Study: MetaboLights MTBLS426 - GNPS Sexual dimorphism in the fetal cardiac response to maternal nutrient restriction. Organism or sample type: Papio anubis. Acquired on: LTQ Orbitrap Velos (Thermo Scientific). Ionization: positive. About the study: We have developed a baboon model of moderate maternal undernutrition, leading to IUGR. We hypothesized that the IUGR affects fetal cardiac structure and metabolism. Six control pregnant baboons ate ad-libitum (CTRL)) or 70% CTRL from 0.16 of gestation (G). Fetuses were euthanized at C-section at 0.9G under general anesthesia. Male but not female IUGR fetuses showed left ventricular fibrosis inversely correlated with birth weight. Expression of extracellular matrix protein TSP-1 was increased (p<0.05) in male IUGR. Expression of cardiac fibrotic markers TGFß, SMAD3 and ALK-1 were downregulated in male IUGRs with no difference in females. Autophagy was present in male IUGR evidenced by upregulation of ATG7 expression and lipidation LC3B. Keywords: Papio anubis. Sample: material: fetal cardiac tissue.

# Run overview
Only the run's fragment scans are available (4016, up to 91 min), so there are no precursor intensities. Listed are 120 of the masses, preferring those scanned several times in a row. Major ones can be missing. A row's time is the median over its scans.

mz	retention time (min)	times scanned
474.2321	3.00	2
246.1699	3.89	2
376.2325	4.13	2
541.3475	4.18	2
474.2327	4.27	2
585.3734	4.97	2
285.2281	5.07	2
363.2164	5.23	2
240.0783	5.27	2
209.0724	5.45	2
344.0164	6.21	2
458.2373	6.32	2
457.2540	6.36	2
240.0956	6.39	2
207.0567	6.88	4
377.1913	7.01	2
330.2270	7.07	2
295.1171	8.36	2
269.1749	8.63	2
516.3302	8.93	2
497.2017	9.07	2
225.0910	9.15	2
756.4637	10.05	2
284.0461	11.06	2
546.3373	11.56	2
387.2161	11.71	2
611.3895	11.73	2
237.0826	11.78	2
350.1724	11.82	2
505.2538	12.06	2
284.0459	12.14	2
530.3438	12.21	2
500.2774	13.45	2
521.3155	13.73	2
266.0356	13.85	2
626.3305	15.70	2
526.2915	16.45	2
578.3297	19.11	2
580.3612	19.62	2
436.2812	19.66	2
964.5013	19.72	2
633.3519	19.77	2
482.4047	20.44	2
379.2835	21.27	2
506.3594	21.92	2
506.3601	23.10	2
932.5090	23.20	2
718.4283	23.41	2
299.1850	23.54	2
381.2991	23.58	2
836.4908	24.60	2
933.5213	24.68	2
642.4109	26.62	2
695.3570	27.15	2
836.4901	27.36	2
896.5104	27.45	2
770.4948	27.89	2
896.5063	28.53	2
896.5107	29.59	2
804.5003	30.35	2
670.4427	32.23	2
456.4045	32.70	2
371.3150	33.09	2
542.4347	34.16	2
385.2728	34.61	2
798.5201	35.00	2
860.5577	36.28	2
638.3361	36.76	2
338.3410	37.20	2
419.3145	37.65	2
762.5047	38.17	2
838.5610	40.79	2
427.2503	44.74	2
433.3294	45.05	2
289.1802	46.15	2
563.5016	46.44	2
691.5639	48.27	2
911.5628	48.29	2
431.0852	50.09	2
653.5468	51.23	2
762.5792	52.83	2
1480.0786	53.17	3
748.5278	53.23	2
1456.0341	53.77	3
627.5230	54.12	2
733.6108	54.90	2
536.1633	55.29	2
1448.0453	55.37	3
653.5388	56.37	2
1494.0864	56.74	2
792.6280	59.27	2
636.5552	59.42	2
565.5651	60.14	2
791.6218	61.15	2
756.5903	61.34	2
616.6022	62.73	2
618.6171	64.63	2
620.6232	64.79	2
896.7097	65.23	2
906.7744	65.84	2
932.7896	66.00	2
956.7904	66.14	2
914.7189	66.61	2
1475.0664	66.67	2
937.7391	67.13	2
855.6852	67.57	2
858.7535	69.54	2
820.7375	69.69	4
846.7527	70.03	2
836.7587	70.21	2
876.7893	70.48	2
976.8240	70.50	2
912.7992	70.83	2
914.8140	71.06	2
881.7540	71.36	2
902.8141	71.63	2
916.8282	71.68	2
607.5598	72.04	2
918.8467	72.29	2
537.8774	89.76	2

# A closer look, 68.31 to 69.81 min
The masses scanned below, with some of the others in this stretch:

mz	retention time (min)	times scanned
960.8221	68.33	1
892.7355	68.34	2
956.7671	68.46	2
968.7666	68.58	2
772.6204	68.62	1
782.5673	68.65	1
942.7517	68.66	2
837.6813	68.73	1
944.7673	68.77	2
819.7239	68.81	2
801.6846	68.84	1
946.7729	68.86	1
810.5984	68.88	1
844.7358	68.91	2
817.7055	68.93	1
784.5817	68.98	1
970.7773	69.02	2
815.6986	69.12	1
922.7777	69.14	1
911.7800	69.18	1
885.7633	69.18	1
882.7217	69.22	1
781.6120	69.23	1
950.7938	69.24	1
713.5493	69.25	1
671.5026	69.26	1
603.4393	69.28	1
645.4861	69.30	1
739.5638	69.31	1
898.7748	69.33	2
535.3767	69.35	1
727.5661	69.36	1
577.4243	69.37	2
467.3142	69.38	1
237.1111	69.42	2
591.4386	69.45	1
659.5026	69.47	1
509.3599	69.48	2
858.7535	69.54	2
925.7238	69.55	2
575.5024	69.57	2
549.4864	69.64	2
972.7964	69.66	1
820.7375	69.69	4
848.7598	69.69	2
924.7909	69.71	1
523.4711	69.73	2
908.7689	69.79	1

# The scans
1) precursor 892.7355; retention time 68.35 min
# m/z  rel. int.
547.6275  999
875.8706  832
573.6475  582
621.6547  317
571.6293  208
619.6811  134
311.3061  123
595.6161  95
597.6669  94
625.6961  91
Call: Best ion formula, uncertain: C57H98NO6+.

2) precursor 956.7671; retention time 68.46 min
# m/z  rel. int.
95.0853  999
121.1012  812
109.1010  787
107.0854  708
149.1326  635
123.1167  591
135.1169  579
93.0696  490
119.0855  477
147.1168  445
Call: Best ion formula, uncertain: C62H102NO6+.
Annotated peaks:
  93.0696 C7H9+
  95.0853 C7H11+
  107.0854 C8H11+
  109.1010 C8H13+
  119.0855 C9H11+
  121.1012 C9H13+
  123.1167 C9H15+
  135.1169 C10H15+
  147.1168 C11H15+
  149.1326 C11H17+

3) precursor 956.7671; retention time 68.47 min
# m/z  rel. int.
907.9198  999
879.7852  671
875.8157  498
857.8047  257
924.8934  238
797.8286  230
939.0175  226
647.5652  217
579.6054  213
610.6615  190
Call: Best ion formula, uncertain: C62H102NO6+. This scan alone may not settle the call. Some main peaks are unassigned, so the spectrum may be mixed.

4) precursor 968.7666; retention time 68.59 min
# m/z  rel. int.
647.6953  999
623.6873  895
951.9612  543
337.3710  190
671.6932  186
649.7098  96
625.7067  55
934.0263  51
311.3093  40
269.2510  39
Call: Best ion formula, uncertain: C63H102NO6+.

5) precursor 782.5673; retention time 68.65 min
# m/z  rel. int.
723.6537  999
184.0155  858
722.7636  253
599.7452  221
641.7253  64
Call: Best ion formula, uncertain: C44H81NO8P+. Some main peaks are unassigned, so the spectrum may be mixed.

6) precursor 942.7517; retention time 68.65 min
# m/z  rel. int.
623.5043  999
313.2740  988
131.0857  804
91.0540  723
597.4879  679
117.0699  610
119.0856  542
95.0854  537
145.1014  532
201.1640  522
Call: Lipid: TG 58:11 (C61H96O6, [M+NH4]+).
Annotated peaks:
  91.0540 C7H7+
  95.0854 C7H11+
  117.0699 C9H9+
  119.0856 C9H11+
  131.0857 C10H11+
  145.1014 C11H13+
  201.1640 C15H21+
  313.2740 C19H37O3+
  597.4879 C39H65O4+
  623.5043 C41H67O4+

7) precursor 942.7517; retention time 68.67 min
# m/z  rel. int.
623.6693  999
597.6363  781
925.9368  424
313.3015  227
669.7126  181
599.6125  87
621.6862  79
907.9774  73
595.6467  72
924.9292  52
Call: Best ion formula, uncertain: C61H100NO6+.
Annotated peaks:
  597.6363 C43H81+
  599.6125 C42H79O+
  623.6693 C42H87O2+

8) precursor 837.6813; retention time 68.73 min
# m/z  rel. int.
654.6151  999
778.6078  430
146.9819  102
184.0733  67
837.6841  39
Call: Likely the lipid SM 42:1;O2 (C47H95N2O6P, [M+Na]+). Estimated probability 0.83.
Annotated peaks:
  146.9819 C2H5NaO4P+
  778.6078 C44H86NNaO6P+
  837.6841 C47H95N2NaO6P+ (precursor)

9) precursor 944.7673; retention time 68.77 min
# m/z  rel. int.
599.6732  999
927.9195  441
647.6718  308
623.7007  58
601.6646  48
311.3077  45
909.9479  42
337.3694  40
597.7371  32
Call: Best ion formula, uncertain: C61H102NO6+.

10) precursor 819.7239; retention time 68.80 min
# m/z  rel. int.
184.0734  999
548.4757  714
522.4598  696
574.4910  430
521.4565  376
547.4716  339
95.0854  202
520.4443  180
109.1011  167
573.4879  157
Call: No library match. No confident formula. Low-mass fragments fit 109.1011 C8H13+, 95.0854 C7H11+.

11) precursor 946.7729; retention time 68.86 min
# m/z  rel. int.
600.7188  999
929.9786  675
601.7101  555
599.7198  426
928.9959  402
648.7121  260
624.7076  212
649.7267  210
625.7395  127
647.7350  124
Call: Best ion formula, uncertain: C61H102NO6+. What was isolated is the M+2 isotope of that ion.

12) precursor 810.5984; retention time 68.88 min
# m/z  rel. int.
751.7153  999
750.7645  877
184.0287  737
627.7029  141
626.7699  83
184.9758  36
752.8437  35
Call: Best ion formula, uncertain: C46H85NO8P+. This scan alone may not settle the call. Some main peaks are unassigned, so the spectrum may be mixed.

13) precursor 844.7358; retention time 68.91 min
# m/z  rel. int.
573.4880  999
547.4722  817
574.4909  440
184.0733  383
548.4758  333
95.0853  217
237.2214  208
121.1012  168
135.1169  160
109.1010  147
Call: Level 3: TG 50:4 | C53H94O6 | [M+NH4]+.
Annotated peaks:
  95.0853 C7H11+
  109.1010 C8H13+
  121.1012 C9H13+
  135.1169 C10H15+
  237.2214 C16H29O+
  547.4722 C35H63O4+
  573.4880 C37H65O4+

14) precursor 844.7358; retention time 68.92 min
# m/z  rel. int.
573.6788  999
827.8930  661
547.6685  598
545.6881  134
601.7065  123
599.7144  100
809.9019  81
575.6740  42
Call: Best ion formula, uncertain: C53H98NO6+.

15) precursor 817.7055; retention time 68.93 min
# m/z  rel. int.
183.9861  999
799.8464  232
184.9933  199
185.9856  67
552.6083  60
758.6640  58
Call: Best ion formula, uncertain: C47H96N2O6P+. What was isolated is the M+2 isotope of that ion.

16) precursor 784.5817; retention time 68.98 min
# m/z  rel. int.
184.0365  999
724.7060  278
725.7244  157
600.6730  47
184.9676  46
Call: Tentatively the lipid PC 36:3 (C44H82NO8P, [M+H]+). This scan alone may not settle the call. Estimated probability 0.68.
Annotated peaks:
  184.0365 C4H11NO5P+

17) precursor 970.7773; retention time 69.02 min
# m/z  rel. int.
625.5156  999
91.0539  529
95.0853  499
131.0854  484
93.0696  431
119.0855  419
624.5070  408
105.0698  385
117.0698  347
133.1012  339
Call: Best ion formula, uncertain: C63H104NO6+.
Annotated peaks:
  91.0539 C7H7+
  93.0696 C7H9+
  95.0853 C7H11+
  105.0698 C8H9+
  117.0698 C9H9+
  119.0855 C9H11+
  131.0854 C10H11+
  133.1012 C10H13+
  624.5070 C41H68O4+•
  625.5156 C41H69O4+

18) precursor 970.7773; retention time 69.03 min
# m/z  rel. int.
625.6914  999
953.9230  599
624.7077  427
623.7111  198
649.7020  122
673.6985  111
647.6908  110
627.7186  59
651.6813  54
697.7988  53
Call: Composition C63H104NO6+; not identified further. This scan alone may not settle the call.

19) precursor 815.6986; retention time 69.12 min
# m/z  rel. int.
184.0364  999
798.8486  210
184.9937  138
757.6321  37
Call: Best ion formula, uncertain: C47H96N2O6P+. Estimated probability 0.84.
Annotated peaks:
  184.0364 C4H11NO5P+

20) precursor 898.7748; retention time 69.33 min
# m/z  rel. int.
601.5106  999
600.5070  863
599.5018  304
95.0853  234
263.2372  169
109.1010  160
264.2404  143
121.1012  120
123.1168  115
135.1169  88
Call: Best ion formula, uncertain: C57H102NO6+. What was isolated is the M+2 isotope of that ion.

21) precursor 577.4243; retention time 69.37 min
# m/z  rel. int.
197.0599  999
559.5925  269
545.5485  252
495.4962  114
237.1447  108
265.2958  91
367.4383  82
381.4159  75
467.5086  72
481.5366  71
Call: Best ion formula, uncertain: C38H57O4+. Estimated probability 0.53.
Annotated peaks:
  197.0599 C13H9O2+

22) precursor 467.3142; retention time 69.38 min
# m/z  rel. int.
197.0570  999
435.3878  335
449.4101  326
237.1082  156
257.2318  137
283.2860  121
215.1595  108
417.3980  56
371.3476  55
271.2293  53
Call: Best ion formula, uncertain: C30H43O4+. Some main peaks are unassigned, so the spectrum may be mixed.

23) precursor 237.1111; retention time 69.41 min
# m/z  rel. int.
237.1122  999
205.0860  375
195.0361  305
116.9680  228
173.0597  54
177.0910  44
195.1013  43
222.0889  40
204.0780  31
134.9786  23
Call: Likely formula C13H16O4 ([M+H]+, ion C13H17O4+). Estimated probability 0.84.
Annotated peaks:
  173.0597 C11H9O2+
  177.0910 C11H13O2+
  195.1013 C11H15O3+
  205.0860 C12H13O3+
  222.0889 C12H14O4+•
  237.1122 C13H17O4+ (precursor)

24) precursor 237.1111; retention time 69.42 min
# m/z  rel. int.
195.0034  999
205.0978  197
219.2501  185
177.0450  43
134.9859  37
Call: Composition C13H17O4+; not identified further. This scan alone may not settle the call. Some main peaks are unassigned, so the spectrum may be mixed.

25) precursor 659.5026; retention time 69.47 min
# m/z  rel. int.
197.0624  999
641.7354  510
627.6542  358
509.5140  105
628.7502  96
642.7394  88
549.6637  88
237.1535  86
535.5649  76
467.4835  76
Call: Reads as inorganic or metal-containing ion. Estimated probability 0.65.

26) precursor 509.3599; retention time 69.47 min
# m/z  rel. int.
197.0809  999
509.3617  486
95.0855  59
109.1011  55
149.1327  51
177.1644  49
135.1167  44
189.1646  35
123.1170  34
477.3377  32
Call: Best ion formula, uncertain: C33H49O4+. Estimated probability 0.59.
Annotated peaks:
  95.0855 C7H11+
  109.1011 C8H13+
  135.1167 C10H15+
  149.1327 C11H17+
  177.1644 C13H21+
  197.0809 C10H13O4+
  509.3617 C33H49O4+ (precursor)

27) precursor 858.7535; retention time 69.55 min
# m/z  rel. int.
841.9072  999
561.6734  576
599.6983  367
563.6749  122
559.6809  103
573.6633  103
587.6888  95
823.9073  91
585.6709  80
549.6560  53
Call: Composition C54H100NO6+; not identified further. This scan alone may not settle the call.

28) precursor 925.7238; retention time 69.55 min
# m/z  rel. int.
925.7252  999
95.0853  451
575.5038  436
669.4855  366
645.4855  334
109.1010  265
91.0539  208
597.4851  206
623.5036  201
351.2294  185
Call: Best ion formula, uncertain: C59H98NaO6+.
Annotated peaks:
  91.0539 C7H7+
  95.0853 C7H11+
  109.1010 C8H13+
  351.2294 C22H32NaO2+
  669.4855 C43H66NaO4+
  925.7252 C59H98NaO6+ (precursor)

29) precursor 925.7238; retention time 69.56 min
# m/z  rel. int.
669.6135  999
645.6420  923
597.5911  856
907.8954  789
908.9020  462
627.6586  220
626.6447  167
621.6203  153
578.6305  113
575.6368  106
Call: Composition C59H98NaO6+; not identified further. This scan alone may not settle the call.

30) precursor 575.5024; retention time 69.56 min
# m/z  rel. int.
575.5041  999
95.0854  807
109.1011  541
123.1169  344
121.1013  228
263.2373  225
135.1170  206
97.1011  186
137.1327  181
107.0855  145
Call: Likely formula C37H68O5 ([M+H-H2O]+, ion C37H67O4+). Estimated probability 0.95.
Annotated peaks:
  95.0854 C7H11+
  97.1011 C7H13+
  107.0855 C8H11+
  109.1011 C8H13+
  121.1013 C9H13+
  123.1169 C9H15+
  135.1170 C10H15+
  137.1327 C10H17+
  263.2373 C18H31O+
  575.5041 C37H67O4+ (precursor)

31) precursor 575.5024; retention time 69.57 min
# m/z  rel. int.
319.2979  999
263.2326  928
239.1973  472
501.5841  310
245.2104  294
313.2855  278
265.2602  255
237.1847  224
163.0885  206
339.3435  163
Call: Best ion formula, uncertain: C37H67O4+.

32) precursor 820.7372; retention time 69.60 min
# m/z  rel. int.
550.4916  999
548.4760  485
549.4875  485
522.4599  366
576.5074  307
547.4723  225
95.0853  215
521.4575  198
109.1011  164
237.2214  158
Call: Lipid: TG 48:2 (C51H94O6, [M+NH4]+).
Annotated peaks:
  95.0853 C7H11+
  109.1011 C8H13+
  237.2214 C16H29O+
  521.4575 C33H61O4+
  547.4723 C35H63O4+
  549.4875 C35H65O4+
  576.5074 C37H68O4+•

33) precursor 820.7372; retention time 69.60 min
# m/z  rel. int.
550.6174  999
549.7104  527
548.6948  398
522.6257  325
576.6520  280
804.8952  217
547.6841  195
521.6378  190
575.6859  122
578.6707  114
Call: Composition C51H98NO6+; not identified further. This scan alone may not settle the call.

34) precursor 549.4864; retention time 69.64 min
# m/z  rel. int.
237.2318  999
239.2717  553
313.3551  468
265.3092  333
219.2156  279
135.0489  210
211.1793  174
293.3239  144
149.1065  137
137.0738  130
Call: Composition C35H65O4+; not identified further. This scan alone may not settle the call. Some main peaks are unassigned, so the spectrum may be mixed.

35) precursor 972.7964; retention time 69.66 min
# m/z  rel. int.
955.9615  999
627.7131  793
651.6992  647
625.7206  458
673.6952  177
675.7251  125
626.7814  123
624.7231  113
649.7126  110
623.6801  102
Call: Composition C63H106NO6+; not identified further. This scan alone may not settle the call.

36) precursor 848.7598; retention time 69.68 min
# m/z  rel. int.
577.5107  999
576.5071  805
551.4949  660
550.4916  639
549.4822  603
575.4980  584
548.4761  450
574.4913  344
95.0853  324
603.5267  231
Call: Best ion formula, uncertain: C53H100NO6+. What was isolated is the M+2 isotope of that ion.

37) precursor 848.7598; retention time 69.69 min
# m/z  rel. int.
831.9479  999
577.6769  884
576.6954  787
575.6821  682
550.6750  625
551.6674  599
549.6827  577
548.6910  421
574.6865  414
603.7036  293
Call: Best ion formula, uncertain: C53H100NO6+. What was isolated is the M+2 isotope of that ion.

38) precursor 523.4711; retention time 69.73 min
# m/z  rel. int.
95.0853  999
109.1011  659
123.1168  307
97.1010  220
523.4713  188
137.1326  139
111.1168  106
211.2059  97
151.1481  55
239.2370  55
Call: Best ion formula, uncertain: C33H63O4+.
Annotated peaks:
  95.0853 C7H11+
  97.1010 C7H13+
  109.1011 C8H13+
  111.1168 C8H15+
  123.1168 C9H15+
  137.1326 C10H17+
  151.1481 C11H19+
  211.2059 C14H27O+
  239.2370 C16H31O+
  523.4713 C33H63O4+ (precursor)

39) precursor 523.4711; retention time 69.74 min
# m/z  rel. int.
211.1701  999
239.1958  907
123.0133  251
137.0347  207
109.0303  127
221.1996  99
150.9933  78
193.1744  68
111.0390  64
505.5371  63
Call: Composition C33H63O4+; not identified further. This scan alone may not settle the call.

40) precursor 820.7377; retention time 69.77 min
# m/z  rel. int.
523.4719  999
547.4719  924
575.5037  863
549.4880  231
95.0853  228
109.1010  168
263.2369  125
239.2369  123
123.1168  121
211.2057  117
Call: [M+NH4]+ of TG 48:2, C51H94O6 (rule-based lipid annotation).
Annotated peaks:
  95.0853 C7H11+
  109.1010 C8H13+
  123.1168 C9H15+
  211.2057 C14H27O+
  239.2369 C16H31O+
  263.2369 C18H31O+
  523.4719 C33H63O4+
  547.4719 C35H63O4+
  549.4880 C35H65O4+
  575.5037 C37H67O4+

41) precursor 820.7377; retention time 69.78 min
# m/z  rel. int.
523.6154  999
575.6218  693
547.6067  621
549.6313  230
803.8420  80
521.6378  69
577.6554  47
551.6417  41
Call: Composition C51H98NO6+; not identified further. This scan alone may not settle the call.

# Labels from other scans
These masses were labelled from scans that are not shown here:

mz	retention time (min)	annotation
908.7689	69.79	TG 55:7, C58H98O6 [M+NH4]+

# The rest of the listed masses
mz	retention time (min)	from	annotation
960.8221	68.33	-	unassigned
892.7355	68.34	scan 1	tentatively C57H98NO6+
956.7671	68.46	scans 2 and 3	tentatively C62H102NO6+
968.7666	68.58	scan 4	tentatively C63H102NO6+
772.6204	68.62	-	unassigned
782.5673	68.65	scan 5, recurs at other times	tentatively C44H81NO8P+ (the spectrum may be mixed) (perhaps background, or a peak's tail)
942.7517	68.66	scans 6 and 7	TG 58:11, C61H96O6 [M+NH4]+
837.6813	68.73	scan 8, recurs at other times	likely SM 42:1;O2, C47H95N2O6P [M+Na]+ (perhaps background, or a peak's tail)
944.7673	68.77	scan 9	tentatively C61H102NO6+
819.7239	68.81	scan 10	unassigned
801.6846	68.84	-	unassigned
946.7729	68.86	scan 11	perhaps an isotope peak of C61H102NO6+
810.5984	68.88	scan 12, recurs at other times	tentatively C46H85NO8P+ (the spectrum may be mixed) (perhaps background, or a peak's tail)
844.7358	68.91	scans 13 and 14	TG 50:4, C53H94O6 [M+NH4]+
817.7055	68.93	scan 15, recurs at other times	perhaps an isotope peak of C47H96N2O6P+ (perhaps background, or a peak's tail)
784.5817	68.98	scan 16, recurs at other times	tentatively PC 36:3, C44H82NO8P [M+H]+ (perhaps background, or a peak's tail)
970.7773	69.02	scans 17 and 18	tentatively C63H104NO6+
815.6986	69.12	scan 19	tentatively C47H96N2O6P+
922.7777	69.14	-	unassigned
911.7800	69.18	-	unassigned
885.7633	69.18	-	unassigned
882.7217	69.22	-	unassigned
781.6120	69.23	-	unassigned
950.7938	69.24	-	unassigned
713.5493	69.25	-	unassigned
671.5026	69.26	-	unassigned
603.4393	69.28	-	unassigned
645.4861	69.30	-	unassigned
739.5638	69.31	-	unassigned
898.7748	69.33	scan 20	perhaps an isotope peak of C57H102NO6+
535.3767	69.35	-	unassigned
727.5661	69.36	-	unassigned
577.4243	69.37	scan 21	tentatively C38H57O4+
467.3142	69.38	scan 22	tentatively C30H43O4+ (the spectrum may be mixed)
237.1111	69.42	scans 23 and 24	probably C13H16O4 [M+H]+
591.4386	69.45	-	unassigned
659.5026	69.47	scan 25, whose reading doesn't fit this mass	unassigned
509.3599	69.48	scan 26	tentatively C33H49O4+
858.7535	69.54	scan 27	probably C54H100NO6+
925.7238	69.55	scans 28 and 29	tentatively C59H98NaO6+
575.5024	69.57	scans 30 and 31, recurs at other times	probably C37H68O5 [M+H-H2O]+ (perhaps background, or a peak's tail)
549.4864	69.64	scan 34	probably C35H65O4+ (the spectrum may be mixed)
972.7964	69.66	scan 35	probably C63H106NO6+
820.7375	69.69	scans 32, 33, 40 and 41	TG 48:2, C51H94O6 [M+NH4]+
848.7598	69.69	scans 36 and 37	perhaps an isotope peak of C53H100NO6+
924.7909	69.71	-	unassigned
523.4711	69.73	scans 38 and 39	tentatively C33H63O4+